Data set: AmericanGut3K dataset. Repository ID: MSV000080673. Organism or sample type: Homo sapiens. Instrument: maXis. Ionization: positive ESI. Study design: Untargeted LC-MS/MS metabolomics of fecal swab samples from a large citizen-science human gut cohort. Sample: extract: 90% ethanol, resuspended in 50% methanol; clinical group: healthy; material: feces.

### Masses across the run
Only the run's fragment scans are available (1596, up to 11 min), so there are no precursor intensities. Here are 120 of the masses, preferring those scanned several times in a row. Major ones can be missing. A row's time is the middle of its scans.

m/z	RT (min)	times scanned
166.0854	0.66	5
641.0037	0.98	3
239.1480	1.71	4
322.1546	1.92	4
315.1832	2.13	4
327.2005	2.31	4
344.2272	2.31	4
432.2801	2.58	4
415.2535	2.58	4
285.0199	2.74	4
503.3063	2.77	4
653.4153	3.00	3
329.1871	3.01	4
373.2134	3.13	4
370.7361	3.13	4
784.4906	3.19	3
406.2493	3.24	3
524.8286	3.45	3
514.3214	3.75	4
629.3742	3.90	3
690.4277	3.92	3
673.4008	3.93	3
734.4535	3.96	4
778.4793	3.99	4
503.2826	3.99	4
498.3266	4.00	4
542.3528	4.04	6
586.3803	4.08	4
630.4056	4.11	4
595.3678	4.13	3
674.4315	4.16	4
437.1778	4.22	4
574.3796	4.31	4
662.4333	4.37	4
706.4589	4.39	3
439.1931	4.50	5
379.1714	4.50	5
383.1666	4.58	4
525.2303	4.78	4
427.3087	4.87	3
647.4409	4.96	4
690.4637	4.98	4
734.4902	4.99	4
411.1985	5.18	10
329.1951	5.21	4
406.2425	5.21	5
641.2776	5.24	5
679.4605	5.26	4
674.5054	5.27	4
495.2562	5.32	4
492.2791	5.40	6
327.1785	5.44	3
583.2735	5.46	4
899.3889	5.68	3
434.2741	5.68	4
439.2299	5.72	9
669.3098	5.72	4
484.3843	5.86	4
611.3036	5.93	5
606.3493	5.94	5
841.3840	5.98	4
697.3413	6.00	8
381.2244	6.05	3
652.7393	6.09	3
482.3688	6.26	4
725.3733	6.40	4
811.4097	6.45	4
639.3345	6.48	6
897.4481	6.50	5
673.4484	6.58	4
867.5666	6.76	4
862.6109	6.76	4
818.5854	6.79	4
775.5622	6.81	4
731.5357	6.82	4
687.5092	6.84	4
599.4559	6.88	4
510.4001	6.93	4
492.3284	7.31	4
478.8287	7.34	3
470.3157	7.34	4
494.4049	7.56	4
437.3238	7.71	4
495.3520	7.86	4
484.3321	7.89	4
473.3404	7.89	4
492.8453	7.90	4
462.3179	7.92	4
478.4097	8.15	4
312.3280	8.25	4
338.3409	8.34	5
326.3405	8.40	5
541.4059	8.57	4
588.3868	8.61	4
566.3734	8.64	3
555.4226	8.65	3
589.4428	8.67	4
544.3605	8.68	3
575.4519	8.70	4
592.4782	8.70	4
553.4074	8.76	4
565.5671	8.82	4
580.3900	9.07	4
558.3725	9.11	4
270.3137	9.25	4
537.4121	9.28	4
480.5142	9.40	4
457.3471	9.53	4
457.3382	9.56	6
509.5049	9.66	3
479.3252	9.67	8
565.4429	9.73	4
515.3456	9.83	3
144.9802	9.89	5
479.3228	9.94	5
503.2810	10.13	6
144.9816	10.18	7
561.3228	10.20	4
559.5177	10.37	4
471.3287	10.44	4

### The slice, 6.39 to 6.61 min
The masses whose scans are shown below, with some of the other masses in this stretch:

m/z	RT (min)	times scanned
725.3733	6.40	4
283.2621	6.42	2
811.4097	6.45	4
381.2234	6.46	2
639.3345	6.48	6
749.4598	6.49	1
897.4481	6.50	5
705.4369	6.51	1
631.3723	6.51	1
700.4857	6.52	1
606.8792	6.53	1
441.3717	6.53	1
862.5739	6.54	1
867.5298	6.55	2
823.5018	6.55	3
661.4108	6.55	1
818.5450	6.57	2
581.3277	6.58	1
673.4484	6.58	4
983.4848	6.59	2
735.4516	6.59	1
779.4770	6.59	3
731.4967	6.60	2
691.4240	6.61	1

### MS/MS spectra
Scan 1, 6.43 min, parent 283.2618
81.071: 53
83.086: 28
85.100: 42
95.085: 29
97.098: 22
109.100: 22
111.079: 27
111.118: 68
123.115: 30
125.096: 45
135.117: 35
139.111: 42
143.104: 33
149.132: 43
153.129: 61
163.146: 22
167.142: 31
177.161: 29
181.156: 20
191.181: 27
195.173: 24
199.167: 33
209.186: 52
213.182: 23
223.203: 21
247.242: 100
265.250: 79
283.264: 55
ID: The ion is C18H35O2+.

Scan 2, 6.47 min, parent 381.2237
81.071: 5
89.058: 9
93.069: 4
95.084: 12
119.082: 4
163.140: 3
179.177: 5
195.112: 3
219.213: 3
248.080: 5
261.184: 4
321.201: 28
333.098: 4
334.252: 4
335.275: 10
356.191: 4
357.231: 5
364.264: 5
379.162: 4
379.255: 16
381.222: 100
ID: The ion is C19H34NaO6+. This scan alone may not settle the call.

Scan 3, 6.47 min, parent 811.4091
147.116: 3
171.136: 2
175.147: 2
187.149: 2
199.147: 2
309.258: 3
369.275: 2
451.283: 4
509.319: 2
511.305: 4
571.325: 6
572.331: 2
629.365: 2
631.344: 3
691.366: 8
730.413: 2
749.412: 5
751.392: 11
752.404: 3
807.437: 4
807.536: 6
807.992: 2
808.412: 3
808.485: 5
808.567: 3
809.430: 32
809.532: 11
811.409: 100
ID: Ion formula probably C41H63O16+. This scan alone may not settle the call.

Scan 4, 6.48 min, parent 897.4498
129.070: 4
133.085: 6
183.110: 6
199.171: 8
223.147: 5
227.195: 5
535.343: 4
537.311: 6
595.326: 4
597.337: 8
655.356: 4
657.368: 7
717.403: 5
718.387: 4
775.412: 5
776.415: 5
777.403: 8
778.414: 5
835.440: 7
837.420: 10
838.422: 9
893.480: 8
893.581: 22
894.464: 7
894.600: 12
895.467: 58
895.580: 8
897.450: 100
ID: Ion formula probably C43H70NaO18+. This scan alone may not settle the call.

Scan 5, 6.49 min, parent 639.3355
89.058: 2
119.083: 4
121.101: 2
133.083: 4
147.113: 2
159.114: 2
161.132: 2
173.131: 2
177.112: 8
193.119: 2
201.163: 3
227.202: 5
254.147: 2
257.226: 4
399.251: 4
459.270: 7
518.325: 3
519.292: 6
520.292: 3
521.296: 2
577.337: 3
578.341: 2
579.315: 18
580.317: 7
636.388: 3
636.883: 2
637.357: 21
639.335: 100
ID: Ion formula probably C31H52NaO12+. This scan alone may not settle the call. Estimated probability 0.79.
Assigned peaks:
  121.101: C9H13+
  161.132: C12H17+
  173.131: C13H17+
  193.119: C10H18NaO2+
  201.163: C15H21+
  257.226: C19H29+
  399.251: C23H36NaO4+
  459.270: C25H40NaO6+
  518.325: C30H46O7+•
  521.296: C25H45O11+
  577.337: C30H50NaO9+
  639.335: C31H52NaO12+ (precursor)

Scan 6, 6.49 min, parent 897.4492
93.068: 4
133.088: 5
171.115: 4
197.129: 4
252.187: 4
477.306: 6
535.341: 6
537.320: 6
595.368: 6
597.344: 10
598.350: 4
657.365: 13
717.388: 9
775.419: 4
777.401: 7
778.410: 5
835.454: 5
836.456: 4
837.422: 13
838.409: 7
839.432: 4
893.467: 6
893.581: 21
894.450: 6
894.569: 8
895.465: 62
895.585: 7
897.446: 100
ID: Ion formula probably C43H70NaO18+. This scan alone may not settle the call.

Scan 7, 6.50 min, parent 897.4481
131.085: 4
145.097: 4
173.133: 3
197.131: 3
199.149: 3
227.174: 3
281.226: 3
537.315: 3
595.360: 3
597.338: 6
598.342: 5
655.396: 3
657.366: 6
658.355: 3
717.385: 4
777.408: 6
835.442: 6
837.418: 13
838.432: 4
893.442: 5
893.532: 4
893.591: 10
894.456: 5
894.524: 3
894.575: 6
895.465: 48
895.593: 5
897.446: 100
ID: Ion formula probably C43H70NaO18+. This scan alone may not settle the call.

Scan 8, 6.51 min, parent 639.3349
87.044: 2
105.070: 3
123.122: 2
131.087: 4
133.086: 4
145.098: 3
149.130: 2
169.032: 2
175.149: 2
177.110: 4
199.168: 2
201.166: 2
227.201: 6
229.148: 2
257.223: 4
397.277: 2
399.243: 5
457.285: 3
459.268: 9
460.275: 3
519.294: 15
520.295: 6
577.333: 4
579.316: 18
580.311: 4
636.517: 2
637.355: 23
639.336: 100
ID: Ion formula probably C31H52NaO12+. This scan alone may not settle the call. Estimated probability 0.79.
Assigned peaks:
  87.044: C4H7O2+
  105.070: C8H9+
  133.086: C6H13O3+
  199.168: C12H23O2+
  227.201: C14H27O2+
  397.277: C19H41O8+
  459.268: C25H40NaO6+
  577.333: C30H50NaO9+
  639.336: C31H52NaO12+ (precursor)

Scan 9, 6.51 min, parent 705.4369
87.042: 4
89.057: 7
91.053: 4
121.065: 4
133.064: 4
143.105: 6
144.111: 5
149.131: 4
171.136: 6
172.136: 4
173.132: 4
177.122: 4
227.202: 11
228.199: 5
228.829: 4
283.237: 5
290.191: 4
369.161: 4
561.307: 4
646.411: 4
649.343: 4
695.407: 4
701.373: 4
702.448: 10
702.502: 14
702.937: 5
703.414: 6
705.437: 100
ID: Ion formula probably C36H65O13+. This scan alone may not settle the call.

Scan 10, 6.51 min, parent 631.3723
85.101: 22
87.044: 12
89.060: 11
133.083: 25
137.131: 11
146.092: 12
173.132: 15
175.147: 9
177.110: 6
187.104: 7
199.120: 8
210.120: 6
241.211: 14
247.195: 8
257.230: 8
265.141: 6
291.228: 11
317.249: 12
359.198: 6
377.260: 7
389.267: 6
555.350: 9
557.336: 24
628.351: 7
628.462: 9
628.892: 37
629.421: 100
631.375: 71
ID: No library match. No confident formula. Small ions: 173.132 C13H17+, 89.060 C4H9O2+, 87.044 C4H7O2+, 85.101 C6H13+.

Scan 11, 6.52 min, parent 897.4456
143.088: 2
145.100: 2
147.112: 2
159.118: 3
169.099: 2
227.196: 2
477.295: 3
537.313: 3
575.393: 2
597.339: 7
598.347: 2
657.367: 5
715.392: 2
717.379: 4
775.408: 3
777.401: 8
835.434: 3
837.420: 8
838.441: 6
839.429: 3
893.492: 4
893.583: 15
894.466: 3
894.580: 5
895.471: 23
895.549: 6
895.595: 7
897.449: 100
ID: Ion formula probably C43H70NaO18+. This ion alone may not settle the call.

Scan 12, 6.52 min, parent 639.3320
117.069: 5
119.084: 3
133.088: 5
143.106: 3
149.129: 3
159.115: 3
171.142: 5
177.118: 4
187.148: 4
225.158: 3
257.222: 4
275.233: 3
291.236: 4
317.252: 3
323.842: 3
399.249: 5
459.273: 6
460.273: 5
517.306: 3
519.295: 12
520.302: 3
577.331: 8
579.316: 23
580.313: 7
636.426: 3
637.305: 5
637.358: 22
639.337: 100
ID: Ion formula probably C31H52NaO12+. This scan alone may not settle the call. Estimated probability 0.78.
Assigned peaks:
  117.069: C9H9+
  119.084: C9H11+
  143.106: C8H15O2+
  187.148: C14H19+
  275.233: C17H32NaO+
  399.249: C23H36NaO4+
  459.273: C25H40NaO6+
  577.331: C30H50NaO9+
  639.337: C31H52NaO12+ (precursor)

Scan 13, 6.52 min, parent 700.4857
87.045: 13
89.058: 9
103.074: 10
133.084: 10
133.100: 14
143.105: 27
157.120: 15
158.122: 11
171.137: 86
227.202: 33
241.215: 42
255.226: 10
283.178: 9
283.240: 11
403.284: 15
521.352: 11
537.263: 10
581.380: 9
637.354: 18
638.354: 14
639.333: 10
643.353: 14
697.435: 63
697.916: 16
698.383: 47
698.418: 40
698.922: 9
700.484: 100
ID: Ion formula probably C34H70NO13+. This scan alone may not settle the call.

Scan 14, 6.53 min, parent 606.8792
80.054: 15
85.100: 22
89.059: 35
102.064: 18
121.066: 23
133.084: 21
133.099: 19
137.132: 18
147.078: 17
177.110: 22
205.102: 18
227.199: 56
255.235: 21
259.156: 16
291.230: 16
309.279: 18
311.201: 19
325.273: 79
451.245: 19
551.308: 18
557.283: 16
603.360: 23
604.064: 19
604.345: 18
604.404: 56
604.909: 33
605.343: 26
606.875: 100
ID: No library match. No confident formula. Small ions: 137.132 C10H17+, 89.059 C4H9O2+. Commonly read as 89.059 (polyethylene glycol unit), though other structures fit.

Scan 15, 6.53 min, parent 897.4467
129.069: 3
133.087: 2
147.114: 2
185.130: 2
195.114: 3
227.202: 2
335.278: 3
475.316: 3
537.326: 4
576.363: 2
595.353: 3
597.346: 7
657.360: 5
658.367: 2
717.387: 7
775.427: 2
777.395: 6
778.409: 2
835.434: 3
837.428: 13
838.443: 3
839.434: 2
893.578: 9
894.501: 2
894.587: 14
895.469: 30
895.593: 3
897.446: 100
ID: Ion formula probably C43H70NaO18+. This ion alone may not settle the call.

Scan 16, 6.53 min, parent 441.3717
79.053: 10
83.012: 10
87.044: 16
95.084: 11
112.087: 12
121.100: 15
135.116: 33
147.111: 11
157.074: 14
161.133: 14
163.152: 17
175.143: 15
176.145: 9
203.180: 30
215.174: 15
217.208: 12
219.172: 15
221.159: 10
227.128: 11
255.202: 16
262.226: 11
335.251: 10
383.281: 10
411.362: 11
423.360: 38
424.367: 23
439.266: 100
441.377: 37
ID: The ion is C30H49O2+.

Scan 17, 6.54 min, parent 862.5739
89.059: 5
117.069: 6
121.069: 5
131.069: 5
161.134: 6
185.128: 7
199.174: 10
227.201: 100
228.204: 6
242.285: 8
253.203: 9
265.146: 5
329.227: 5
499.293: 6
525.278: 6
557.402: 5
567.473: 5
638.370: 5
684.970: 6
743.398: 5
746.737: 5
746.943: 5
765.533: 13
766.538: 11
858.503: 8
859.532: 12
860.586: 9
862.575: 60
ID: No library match. No confident formula. Small ions: 117.069 C9H9+, 89.059 C4H9O2+.

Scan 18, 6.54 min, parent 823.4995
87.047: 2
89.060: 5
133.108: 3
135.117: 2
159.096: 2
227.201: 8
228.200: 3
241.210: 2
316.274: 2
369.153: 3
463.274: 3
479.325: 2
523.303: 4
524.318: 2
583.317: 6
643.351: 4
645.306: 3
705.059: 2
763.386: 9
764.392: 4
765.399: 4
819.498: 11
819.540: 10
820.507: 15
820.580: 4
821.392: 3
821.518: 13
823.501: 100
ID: Ion formula probably C39H76NaO16+. This ion alone may not settle the call.

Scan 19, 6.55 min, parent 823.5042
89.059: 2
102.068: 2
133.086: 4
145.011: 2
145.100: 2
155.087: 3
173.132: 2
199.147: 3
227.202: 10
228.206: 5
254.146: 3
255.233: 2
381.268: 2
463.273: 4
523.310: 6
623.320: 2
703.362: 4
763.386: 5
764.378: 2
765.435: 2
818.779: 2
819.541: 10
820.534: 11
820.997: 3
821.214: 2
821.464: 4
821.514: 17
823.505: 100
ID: Ion formula probably C39H76NaO16+. This ion alone may not settle the call.

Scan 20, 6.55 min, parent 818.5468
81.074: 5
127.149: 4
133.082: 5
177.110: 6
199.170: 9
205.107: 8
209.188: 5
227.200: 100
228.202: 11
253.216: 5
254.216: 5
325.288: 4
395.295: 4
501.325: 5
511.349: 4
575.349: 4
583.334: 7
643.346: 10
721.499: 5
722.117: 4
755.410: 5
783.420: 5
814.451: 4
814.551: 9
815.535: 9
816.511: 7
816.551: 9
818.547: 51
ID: Likely formula C39H76O16 ([M+NH4]+, ion C39H80NO16+). This scan alone may not settle the call. Estimated probability 0.88.
Assigned peaks:
  199.170: C12H23O2+
  205.107: C9H17O5+
  227.200: C14H27O2+
  253.216: C16H29O2+
  325.288: C24H37+
  395.295: C27H39O2+
  501.325: C23H49O11+
  511.349: C25H51O10+
  818.547: C39H80NO16+ (precursor)

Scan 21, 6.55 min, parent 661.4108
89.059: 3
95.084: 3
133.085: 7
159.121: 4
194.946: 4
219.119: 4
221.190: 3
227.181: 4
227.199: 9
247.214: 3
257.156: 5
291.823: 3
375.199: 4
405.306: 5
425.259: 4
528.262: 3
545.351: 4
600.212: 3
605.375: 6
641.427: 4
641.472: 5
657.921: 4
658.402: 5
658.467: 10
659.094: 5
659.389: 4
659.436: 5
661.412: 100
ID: Ion formula probably C34H61O12+. This scan alone may not settle the call.

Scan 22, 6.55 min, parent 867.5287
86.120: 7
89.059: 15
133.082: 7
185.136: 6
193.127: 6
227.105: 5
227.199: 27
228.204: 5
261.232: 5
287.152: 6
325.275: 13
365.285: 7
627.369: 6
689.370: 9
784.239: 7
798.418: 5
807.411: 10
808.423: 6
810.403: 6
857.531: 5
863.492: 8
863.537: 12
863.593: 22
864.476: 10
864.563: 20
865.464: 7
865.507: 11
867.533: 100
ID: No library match. No confident formula. Small ions: 89.059 C4H9O2+. Commonly read as 89.059 (polyethylene glycol unit), though other structures fit.

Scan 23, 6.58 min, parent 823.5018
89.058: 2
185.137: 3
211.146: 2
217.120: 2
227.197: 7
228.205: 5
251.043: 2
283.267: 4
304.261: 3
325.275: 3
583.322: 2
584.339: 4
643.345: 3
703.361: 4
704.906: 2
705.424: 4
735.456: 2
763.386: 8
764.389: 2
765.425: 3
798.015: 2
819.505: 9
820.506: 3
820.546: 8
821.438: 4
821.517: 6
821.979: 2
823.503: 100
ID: Comes out with scan 20, and together they fit one molecule, C39H76O16, as [M+NH4]+ there and [M+Na]+ here. The ion is then C39H76NaO16+.

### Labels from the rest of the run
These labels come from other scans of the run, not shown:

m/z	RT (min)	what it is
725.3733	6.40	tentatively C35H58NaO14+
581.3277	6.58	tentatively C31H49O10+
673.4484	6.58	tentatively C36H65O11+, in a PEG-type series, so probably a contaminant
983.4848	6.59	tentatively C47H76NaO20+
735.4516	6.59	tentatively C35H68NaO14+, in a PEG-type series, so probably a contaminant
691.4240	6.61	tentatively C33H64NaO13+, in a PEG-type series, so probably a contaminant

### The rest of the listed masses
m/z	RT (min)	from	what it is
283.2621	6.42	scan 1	probably C18H35O2+
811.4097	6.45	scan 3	tentatively C41H63O16+
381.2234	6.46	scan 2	probably C19H34NaO6+
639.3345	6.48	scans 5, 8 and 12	tentatively C31H52NaO12+
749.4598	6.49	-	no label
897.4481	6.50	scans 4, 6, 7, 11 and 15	tentatively C43H70NaO18+
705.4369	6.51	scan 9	tentatively C36H65O13+
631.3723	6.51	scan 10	no label
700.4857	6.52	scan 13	tentatively C34H70NO13+
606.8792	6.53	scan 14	no label
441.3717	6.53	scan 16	probably C30H49O2+
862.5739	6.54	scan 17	no label
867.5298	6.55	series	likely an ethoxylated polymer, one of a series with steps of C2H4O
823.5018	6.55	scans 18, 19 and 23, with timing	probably [M+Na]+ of the molecule that gives 818.5450 (C39H76O16)
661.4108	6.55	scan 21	tentatively C34H61O12+
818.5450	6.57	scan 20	probably C39H76O16 [M+NH4]+
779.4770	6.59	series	likely an ethoxylated polymer, one of a series with steps of C2H4O
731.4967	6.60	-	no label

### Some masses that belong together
- At 6.57 min, 2 masses probably come from one molecule, C39H76O16: 818.5450 [M+NH4]+ and 823.5018 [M+Na]+.